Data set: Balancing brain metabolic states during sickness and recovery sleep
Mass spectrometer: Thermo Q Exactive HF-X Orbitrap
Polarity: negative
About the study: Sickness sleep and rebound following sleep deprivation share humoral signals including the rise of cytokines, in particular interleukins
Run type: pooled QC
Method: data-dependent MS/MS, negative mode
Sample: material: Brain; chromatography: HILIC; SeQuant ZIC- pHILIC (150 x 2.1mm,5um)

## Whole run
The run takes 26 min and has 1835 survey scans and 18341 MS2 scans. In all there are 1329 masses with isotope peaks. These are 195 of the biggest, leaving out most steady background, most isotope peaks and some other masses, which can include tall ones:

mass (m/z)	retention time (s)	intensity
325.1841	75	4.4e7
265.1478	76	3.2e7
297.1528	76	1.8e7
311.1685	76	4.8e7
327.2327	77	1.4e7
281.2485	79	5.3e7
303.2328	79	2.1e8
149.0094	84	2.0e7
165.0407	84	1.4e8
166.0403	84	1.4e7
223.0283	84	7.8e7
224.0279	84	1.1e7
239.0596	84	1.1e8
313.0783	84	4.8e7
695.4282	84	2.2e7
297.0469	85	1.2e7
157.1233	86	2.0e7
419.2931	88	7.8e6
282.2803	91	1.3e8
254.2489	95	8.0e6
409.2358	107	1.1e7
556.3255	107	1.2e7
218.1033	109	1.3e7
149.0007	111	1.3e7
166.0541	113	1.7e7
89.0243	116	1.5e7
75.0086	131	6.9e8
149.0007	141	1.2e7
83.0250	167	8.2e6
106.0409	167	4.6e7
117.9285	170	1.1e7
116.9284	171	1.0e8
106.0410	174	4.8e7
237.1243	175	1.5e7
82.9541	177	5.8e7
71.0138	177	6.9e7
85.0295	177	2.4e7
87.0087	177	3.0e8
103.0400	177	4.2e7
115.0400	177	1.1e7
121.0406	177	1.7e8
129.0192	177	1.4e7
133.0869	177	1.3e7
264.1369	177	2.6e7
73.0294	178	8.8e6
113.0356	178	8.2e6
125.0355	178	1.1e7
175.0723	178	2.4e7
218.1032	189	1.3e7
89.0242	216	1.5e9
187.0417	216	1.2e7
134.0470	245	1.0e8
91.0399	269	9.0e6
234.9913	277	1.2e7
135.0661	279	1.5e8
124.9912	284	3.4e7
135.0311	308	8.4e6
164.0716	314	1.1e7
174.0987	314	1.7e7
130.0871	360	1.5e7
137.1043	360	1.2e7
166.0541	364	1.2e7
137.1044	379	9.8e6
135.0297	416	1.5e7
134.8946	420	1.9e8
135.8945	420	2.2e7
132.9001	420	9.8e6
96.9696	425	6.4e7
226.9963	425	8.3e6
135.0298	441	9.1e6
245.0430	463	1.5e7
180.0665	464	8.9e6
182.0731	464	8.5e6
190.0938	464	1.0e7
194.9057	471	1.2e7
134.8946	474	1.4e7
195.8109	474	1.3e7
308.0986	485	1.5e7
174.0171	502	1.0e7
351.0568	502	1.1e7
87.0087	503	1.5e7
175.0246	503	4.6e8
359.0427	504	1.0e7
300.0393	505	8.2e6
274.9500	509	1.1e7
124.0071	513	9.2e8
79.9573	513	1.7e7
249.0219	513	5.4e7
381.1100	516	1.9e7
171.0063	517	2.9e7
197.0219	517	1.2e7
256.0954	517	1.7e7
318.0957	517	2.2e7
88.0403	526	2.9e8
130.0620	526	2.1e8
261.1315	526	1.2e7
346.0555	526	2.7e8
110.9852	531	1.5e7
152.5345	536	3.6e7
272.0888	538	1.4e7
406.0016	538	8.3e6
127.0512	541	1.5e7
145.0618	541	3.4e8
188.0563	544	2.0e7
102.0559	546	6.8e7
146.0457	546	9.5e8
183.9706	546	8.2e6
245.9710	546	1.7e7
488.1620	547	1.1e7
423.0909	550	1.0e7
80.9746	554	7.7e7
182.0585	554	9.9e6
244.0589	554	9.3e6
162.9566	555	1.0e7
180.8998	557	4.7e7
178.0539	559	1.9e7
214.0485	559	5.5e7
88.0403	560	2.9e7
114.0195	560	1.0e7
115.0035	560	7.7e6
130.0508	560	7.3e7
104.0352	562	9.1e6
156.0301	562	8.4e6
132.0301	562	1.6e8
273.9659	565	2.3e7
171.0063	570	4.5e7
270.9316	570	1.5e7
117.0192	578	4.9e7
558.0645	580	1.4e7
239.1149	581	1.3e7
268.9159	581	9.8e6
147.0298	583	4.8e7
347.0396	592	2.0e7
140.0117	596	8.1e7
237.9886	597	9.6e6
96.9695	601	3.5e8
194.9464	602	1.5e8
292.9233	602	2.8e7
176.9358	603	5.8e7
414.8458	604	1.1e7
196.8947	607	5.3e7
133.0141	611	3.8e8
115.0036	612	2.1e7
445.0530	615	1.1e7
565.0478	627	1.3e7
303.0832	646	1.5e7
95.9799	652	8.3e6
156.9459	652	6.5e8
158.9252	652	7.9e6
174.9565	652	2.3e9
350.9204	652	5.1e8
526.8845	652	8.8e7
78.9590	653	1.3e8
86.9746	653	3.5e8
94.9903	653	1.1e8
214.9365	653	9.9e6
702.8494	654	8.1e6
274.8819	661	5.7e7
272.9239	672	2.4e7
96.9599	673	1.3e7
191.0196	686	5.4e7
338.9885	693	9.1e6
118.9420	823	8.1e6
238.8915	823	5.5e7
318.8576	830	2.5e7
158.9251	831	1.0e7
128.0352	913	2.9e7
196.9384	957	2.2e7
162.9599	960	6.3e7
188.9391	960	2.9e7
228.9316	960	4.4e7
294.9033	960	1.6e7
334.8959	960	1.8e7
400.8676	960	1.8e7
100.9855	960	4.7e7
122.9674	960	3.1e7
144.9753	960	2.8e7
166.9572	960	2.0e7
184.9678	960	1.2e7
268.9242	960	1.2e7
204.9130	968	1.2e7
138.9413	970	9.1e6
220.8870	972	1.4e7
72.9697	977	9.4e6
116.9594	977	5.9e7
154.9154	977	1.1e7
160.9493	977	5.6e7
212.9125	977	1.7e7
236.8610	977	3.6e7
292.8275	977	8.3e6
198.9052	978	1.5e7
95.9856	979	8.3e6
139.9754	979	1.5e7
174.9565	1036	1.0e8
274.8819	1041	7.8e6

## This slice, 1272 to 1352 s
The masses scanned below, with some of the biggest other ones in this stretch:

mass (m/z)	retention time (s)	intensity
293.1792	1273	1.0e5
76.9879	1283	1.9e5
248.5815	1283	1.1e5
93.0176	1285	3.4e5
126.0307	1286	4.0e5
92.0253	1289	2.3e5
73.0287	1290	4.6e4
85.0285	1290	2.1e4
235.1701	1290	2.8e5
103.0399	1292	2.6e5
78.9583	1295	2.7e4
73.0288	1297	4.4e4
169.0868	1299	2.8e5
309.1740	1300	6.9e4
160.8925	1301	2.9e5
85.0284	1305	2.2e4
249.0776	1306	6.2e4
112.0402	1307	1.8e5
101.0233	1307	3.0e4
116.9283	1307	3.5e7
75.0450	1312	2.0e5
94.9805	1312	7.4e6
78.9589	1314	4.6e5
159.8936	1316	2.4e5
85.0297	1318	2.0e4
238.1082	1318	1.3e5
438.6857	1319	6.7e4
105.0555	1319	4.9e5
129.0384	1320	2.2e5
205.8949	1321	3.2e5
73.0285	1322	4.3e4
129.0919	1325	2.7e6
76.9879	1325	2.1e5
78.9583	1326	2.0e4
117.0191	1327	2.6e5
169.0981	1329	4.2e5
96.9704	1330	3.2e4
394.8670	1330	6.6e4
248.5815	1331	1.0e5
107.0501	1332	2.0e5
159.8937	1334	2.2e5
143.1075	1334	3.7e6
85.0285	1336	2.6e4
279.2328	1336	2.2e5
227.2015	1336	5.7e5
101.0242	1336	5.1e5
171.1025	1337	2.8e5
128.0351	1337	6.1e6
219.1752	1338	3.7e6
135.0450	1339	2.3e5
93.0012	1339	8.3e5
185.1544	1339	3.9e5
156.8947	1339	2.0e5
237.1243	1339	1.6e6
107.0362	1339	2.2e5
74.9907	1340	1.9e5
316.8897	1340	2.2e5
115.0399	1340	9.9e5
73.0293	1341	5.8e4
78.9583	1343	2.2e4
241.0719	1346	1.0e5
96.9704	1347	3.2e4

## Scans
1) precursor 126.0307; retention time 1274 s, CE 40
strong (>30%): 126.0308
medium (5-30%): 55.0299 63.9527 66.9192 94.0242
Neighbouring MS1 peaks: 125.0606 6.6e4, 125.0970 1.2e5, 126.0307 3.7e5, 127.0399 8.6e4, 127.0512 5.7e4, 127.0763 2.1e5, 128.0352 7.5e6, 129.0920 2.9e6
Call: Ion C4H4N3O2-, likely [M-H]- of C4H5N3O2; structure open.

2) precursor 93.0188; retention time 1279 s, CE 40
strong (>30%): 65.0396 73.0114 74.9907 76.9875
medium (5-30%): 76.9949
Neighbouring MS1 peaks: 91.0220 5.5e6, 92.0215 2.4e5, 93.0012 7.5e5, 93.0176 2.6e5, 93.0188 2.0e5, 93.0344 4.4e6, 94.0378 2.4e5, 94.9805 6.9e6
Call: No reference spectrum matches. No formula scored well. Neutral losses: HF to 73.0114. The spectrum may be mixed.

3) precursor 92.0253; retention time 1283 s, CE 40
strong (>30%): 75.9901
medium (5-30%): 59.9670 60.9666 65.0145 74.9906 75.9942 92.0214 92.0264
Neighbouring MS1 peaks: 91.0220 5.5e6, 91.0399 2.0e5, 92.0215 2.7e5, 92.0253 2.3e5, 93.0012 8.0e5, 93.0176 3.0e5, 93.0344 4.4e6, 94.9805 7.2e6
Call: Tentative composition C4H2N3-. This ion alone may not settle the call. Much of the strong signal is not assigned to this ion. The spectrum may be mixed.

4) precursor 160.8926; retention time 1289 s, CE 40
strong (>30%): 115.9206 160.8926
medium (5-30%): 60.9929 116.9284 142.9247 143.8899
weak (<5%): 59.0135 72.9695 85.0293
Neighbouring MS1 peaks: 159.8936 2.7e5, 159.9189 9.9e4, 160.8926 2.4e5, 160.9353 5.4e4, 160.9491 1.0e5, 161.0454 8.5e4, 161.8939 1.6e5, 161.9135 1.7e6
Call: Likely inorganic or metal-containing ion. Confidence 0.80.

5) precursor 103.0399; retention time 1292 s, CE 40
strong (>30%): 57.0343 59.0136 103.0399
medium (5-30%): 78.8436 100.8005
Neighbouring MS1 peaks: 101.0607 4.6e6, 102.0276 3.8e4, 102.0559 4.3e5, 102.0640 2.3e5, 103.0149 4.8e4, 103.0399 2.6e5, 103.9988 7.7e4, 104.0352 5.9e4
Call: Assigned ions: 59.0136 C2H3O2-, 57.0343 C3H5O-. Composition C4H7O3-; not identified further. Confidence 1.00.

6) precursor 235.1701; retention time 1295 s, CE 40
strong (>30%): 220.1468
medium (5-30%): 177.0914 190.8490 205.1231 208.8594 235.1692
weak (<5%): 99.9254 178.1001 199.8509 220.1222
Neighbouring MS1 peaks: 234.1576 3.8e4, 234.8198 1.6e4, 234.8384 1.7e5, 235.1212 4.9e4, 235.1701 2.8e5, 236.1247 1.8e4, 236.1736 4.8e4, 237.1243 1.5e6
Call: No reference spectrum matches. Ranked ion formulas (unconfirmed): C15H23O2-, score 0.88. Top candidate: [M-H]- of C15H24O2. If C15H23O2-: fragment formulas: 205.1231 C13H17O2-, 177.0914 C11H13O2-.

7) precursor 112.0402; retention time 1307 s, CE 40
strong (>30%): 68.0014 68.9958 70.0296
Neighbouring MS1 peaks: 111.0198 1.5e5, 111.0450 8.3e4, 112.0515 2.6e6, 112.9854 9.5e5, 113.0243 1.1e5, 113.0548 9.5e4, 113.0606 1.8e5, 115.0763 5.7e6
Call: Ion C5H6NO2-, likely [M-H]- of C5H7NO2; structure open. The spectrum may be mixed.

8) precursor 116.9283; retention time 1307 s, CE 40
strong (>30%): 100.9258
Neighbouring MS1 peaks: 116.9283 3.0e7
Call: Likely inorganic or metal-containing ion. Confidence 0.80.

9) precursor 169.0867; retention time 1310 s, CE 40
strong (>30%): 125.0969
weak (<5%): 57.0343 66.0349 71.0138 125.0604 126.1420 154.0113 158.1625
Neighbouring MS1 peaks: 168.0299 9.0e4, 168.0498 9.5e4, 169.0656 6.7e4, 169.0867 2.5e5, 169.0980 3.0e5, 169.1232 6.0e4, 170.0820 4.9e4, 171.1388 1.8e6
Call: Ion C9H13O3-, likely [M-H]- of C9H14O3; structure open. This scan alone may not settle the call. Confidence 0.92. The spectrum may be mixed.
Possible structures for C9H14O3 [M-H]- (probability): 1,2,2-trimethyl-4-oxocyclopentane-1-carboxylic acid, CC1(C)CC(=O)CC1(C)C(=O)O: 11%; CC(=O)C1CC(C(=O)O)C1(C)C: 6%; 2,2-dimethyl-4-oxocyclohexane-1-carboxylic acid, CC1(C)CC(=O)CCC1C(=O)O: 3%; none of these: 80%

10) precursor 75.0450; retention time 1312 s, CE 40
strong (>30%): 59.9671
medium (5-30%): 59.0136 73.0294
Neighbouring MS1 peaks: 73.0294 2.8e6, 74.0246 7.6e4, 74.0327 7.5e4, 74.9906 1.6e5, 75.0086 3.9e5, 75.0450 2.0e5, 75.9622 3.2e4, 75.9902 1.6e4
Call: Ion C3H7O2-, likely [M-H]- of C3H8O2; structure open. The spectrum may be mixed.

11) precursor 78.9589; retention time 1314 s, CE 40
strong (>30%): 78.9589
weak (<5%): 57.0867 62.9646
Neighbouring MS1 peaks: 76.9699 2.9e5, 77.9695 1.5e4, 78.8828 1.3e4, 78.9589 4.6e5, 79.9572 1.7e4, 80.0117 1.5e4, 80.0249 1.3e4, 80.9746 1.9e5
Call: Composition O3P-; not identified further. Possibly formed in the source.

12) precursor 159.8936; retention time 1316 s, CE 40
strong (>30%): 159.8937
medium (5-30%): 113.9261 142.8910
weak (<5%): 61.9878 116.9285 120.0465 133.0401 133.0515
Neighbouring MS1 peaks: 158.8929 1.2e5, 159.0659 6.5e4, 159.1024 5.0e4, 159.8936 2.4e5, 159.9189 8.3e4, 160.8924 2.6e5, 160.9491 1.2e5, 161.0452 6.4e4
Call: Likely inorganic or metal-containing ion. Confidence 0.80.

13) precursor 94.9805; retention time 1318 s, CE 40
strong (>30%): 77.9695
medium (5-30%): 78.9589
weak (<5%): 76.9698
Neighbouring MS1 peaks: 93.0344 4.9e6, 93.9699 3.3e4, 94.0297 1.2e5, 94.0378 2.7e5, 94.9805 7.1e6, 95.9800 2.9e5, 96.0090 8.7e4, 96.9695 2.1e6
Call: Composition CH3O3S-; not identified further. Possibly formed in the source. Much of the strong signal is not assigned to this ion.

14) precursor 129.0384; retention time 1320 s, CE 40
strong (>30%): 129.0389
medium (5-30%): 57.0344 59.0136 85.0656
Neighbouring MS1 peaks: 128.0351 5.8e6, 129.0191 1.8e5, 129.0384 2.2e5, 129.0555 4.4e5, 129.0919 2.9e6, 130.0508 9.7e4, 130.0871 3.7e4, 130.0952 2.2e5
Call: Tentative composition C5H6NO3-. What was isolated is the M+1 isotope of that ion. Confidence 0.78. The spectrum may be mixed.

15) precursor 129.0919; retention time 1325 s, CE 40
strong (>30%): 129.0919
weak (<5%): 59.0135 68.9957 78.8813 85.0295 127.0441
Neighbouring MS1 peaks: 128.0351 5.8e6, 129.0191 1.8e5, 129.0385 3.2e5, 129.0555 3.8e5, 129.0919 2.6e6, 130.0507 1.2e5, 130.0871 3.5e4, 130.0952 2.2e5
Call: Peaks explained: 85.0295 C4H5O2-, 59.0135 C2H3O2-. Ion C7H13O2-, likely [M-H]- of C7H14O2; structure open.

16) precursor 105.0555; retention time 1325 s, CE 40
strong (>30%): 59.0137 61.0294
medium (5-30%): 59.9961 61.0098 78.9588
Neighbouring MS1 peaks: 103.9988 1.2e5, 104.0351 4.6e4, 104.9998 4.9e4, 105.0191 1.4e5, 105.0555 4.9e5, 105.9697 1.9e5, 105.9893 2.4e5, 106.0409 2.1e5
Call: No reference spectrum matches. Ranked ion formulas (unconfirmed): C4H9O3-, score 0.58. Top candidate: [M-H]- of C4H10O3. If C4H9O3-: assigned product ions: 61.0294 C2H5O2-, 59.0137 C2H3O2-. Neutral losses: C2H6O to 59.0137.

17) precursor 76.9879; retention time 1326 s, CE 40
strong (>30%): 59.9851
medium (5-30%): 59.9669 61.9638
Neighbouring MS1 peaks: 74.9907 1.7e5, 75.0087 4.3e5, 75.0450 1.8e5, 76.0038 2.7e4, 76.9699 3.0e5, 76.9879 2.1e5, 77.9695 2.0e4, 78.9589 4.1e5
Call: Tentative composition CHO4-. Confidence 0.57. The spectrum may be mixed.

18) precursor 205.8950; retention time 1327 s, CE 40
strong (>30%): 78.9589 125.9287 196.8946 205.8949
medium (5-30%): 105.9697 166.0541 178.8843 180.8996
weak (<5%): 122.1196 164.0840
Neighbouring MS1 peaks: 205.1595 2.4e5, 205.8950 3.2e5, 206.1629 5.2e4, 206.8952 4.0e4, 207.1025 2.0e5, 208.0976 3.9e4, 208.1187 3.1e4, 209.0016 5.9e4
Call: Likely inorganic or metal-containing ion. Confidence 0.80.

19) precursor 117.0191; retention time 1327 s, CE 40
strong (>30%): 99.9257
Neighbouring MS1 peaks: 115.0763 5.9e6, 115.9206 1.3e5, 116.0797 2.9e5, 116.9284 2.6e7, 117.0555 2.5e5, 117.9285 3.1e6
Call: Composition C4H5O4-; not identified further. The spectrum may be mixed.

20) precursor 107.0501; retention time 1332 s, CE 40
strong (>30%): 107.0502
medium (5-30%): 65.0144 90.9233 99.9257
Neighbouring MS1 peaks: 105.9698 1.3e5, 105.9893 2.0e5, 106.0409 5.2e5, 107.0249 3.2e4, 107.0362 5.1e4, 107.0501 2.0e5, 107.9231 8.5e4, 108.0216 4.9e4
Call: Tentative composition C7H7O-.

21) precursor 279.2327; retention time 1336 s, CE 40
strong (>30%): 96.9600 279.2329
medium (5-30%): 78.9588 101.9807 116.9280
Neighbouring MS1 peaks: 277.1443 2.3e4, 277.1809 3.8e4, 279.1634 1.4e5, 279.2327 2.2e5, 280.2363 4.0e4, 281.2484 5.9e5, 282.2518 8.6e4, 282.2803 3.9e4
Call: Tentative composition C18H31O2-.

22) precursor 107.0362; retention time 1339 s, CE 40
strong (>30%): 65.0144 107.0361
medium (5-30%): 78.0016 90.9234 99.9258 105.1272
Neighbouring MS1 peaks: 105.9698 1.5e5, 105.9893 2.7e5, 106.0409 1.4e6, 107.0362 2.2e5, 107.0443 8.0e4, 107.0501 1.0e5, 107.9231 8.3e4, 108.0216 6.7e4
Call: Ion C4H3N4-, likely [M-H]- of C4H4N4; structure open. Confidence 0.85. The spectrum may be mixed.

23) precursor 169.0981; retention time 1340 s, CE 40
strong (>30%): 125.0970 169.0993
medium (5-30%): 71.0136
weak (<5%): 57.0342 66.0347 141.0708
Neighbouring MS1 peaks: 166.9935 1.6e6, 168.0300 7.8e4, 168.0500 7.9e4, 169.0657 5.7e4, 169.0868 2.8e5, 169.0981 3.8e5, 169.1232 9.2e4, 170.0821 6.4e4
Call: Composition C8H13N2O2-; not identified further. The spectrum may be mixed.

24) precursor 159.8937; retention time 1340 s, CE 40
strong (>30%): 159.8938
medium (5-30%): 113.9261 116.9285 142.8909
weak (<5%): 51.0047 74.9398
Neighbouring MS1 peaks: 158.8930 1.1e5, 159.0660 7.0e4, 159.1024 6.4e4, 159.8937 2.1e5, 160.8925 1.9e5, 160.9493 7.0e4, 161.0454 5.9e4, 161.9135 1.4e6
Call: Likely inorganic or metal-containing ion. Confidence 0.80.

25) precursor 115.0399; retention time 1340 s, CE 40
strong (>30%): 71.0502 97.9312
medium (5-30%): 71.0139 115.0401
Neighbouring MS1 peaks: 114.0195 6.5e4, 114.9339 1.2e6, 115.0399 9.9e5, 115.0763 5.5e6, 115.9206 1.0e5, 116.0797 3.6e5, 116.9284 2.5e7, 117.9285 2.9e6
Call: Peaks explained: 71.0502 C4H7O-, 71.0139 C3H3O2-. Ion C5H7O3-, likely [M-H]- of C5H8O3; structure open. The spectrum may be mixed.

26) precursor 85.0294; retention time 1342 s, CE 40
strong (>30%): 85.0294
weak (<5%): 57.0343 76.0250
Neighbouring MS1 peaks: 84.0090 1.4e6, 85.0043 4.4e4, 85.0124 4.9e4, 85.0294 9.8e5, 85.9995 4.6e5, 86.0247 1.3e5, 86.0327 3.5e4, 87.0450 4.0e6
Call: Composition C4H5O2-; not identified further. This ion alone may not settle the call.

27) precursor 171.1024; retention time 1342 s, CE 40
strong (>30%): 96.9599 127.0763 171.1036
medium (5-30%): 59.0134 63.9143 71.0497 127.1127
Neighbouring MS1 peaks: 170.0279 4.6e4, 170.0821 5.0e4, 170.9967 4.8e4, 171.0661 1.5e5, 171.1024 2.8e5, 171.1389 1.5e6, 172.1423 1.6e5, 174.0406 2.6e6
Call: Tentative composition C9H15O3-. Confidence 0.90. The spectrum may be mixed.

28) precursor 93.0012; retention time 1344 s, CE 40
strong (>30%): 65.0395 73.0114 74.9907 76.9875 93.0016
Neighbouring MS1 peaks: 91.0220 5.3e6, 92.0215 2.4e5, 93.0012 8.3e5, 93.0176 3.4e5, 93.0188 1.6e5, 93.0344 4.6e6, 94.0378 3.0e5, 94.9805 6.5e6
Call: Tentative composition C2H5O2S-. This ion alone may not settle the call. The spectrum may be mixed.

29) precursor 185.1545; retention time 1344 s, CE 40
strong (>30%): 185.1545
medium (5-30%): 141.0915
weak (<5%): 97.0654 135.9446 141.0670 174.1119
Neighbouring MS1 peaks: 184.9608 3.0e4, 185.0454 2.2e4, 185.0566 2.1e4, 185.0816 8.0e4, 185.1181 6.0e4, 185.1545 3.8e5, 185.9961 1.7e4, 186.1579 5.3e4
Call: Fragment formulas: 141.0915 C8H13O2-, 97.0654 C6H9O-. Ion C11H21O2-, likely [M-H]- of C11H22O2; structure open. Confidence 0.85.
Possible structures for C11H22O2 [M-H]- (probability): 2-Hexyl-4,5-dimethyl-1,3-dioxolane, CCCCCCC1OC(C)C(C)O1: 14%; none of these: 86%

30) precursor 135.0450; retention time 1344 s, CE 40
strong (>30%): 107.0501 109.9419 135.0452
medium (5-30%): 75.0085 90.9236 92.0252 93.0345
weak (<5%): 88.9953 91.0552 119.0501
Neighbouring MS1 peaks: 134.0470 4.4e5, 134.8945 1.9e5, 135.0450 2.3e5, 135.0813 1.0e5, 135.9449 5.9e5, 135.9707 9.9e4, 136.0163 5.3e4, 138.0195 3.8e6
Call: Assigned ions: 107.0501 C7H7O-, 93.0345 C6H5O-, 91.0552 C7H7-. Ion C8H7O2-, likely [M-H]- of C8H8O2; structure open. The spectrum may be mixed.

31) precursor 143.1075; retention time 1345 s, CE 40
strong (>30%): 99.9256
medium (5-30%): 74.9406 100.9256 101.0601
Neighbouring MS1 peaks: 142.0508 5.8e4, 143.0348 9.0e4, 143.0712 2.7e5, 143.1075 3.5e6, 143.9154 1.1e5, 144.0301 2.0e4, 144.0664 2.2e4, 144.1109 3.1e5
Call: Ion C8H15O2-, likely [M-H]- of C8H16O2; structure open. Much of the strong signal is not assigned to this ion.

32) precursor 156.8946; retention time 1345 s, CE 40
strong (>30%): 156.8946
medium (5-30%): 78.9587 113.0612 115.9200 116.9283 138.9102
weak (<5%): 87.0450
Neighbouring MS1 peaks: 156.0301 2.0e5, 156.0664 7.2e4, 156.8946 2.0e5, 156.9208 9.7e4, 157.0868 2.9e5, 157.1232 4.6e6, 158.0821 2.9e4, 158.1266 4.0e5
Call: Likely inorganic or metal-containing ion. Confidence 0.80. The spectrum may be mixed.

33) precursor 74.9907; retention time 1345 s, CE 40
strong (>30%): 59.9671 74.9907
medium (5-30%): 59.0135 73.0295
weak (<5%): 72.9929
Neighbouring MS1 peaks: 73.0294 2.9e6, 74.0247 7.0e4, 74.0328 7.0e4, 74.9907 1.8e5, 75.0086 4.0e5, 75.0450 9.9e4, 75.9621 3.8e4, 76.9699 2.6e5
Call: Ion C2H3OS-, likely [M-H]- of C2H4OS; structure open. Confidence 0.88. The spectrum may be mixed.
Possible structures for C2H4OS [M-H]- (probability): Thioacetic acid, CC(=O)S: 55%; none of these: 45%

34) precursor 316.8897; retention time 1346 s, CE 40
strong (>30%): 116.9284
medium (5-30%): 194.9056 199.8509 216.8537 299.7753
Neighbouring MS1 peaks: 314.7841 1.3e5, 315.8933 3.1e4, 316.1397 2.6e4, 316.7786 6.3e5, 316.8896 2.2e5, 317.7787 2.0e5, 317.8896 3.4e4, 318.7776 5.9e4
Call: Likely inorganic or metal-containing ion. Confidence 0.80. The spectrum may be mixed.

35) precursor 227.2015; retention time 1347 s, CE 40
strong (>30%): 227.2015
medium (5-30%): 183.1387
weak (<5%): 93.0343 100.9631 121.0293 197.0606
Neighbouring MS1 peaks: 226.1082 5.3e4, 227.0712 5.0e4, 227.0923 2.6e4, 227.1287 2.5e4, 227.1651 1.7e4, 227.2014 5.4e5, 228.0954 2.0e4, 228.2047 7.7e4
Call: Ion C14H27O2-, likely [M-H]- of C14H28O2; structure open.

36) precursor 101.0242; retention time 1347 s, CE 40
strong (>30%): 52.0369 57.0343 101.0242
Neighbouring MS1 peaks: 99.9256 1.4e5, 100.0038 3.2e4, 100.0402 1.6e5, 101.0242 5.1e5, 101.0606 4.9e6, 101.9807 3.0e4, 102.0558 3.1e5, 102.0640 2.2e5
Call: Composition C4H5O3-; not identified further. This scan alone may not settle the call. Confidence 0.98. The spectrum may be mixed.

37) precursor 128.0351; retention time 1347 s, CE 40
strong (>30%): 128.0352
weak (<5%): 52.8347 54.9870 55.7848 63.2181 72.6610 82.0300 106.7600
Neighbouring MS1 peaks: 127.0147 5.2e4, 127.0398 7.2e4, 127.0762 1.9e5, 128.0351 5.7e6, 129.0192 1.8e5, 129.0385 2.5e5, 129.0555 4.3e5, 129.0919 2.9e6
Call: Composition C5H6NO3-; not identified further. This scan alone may not settle the call.

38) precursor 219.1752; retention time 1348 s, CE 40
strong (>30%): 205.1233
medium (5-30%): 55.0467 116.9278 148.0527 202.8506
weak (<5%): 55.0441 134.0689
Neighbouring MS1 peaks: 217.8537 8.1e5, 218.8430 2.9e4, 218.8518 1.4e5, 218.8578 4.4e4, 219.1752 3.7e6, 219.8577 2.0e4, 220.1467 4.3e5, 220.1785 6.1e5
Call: Tentative composition C15H23O-. Much of the strong signal is not assigned to this ion.

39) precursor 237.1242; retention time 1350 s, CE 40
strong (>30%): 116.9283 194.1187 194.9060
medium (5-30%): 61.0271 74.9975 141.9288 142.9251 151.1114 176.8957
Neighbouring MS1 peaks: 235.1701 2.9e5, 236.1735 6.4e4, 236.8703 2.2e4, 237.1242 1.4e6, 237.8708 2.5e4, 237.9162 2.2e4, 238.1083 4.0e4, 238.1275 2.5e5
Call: Composition C12H17N2O3-; not identified further. This scan alone may not settle the call. Much of the strong signal is not assigned to this ion.

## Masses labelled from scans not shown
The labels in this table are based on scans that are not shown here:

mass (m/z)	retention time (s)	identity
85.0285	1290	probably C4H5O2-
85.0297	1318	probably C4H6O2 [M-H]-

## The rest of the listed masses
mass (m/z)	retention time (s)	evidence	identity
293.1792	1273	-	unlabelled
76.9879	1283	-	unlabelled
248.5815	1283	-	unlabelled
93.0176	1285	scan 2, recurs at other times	unlabelled (perhaps background, or a peak's tail)
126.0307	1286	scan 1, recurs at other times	probably C4H5N3O2 [M-H]- (perhaps background, or a peak's tail)
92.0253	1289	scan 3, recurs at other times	tentatively C4H2N3- (the spectrum may be mixed) (perhaps background, or a peak's tail)
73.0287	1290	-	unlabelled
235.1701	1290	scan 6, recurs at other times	unlabelled (perhaps background, or a peak's tail)
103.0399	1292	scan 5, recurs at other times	C4H7O3- (perhaps background, or a peak's tail)
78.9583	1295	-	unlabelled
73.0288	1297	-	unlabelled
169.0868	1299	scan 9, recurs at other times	probably C9H14O3 [M-H]- (the spectrum may be mixed) (perhaps background, or a peak's tail)
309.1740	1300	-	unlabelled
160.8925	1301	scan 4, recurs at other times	probably an inorganic or metal-containing ion (perhaps background, or a peak's tail)
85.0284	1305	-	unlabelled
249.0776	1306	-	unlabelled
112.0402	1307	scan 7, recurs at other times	probably C5H7NO2 [M-H]- (the spectrum may be mixed) (perhaps background, or a peak's tail)
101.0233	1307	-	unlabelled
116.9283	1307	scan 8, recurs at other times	probably an inorganic or metal-containing ion (perhaps background, or a peak's tail)
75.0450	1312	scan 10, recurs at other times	probably C3H8O2 [M-H]- (the spectrum may be mixed) (perhaps background, or a peak's tail)
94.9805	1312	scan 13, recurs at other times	probably CH3O3S- (the spectrum may be mixed) (perhaps background, or a peak's tail)
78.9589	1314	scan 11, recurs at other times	probably O3P- (perhaps background, or a peak's tail)
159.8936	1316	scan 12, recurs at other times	probably an inorganic or metal-containing ion (perhaps background, or a peak's tail)
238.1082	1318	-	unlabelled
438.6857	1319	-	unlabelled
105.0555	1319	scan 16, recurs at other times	unlabelled (perhaps background, or a peak's tail)
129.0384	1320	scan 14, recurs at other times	perhaps an isotope peak of C5H6NO3- (perhaps background, or a peak's tail)
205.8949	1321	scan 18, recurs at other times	probably an inorganic or metal-containing ion (perhaps background, or a peak's tail)
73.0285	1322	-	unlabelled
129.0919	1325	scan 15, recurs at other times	probably C7H14O2 [M-H]- (perhaps background, or a peak's tail)
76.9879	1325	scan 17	tentatively CHO4- (the spectrum may be mixed)
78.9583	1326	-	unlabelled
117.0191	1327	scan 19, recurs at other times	probably C4H5O4- (the spectrum may be mixed) (perhaps background, or a peak's tail)
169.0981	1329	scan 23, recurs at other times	probably C8H13N2O2- (the spectrum may be mixed) (perhaps background, or a peak's tail)
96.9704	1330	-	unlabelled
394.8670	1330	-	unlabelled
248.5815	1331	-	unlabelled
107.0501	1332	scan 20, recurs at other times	tentatively C7H7O- (perhaps background, or a peak's tail)
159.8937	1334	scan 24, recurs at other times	probably an inorganic or metal-containing ion (perhaps background, or a peak's tail)
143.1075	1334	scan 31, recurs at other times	probably C8H16O2 [M-H]- (the spectrum may be mixed) (perhaps background, or a peak's tail)
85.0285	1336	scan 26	probably C4H5O2-
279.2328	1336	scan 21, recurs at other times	tentatively C18H31O2- (perhaps background, or a peak's tail)
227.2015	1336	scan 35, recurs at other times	probably C14H28O2 [M-H]- (perhaps background, or a peak's tail)
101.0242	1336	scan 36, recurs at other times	probably C4H5O3- (the spectrum may be mixed) (perhaps background, or a peak's tail)
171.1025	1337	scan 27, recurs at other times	tentatively C9H15O3- (the spectrum may be mixed) (perhaps background, or a peak's tail)
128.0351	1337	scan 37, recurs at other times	probably C5H6NO3- (perhaps background, or a peak's tail)
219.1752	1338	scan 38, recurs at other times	tentatively C15H23O- (the spectrum may be mixed) (perhaps background, or a peak's tail)
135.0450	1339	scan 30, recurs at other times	probably C8H8O2 [M-H]- (the spectrum may be mixed) (perhaps background, or a peak's tail)
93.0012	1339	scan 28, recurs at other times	tentatively C2H5O2S- (the spectrum may be mixed) (perhaps background, or a peak's tail)
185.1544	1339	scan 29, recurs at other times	probably C11H22O2 [M-H]- (perhaps background, or a peak's tail)
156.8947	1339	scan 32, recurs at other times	probably an inorganic or metal-containing ion (perhaps background, or a peak's tail)
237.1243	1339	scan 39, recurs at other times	probably C12H17N2O3- (the spectrum may be mixed) (perhaps background, or a peak's tail)
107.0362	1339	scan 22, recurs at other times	probably C4H4N4 [M-H]- (the spectrum may be mixed) (perhaps background, or a peak's tail)
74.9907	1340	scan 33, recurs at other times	probably C2H4OS [M-H]- (the spectrum may be mixed) (perhaps background, or a peak's tail)
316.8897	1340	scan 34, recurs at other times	probably an inorganic or metal-containing ion (perhaps background, or a peak's tail)
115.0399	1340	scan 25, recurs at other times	probably C5H8O3 [M-H]- (the spectrum may be mixed) (perhaps background, or a peak's tail)
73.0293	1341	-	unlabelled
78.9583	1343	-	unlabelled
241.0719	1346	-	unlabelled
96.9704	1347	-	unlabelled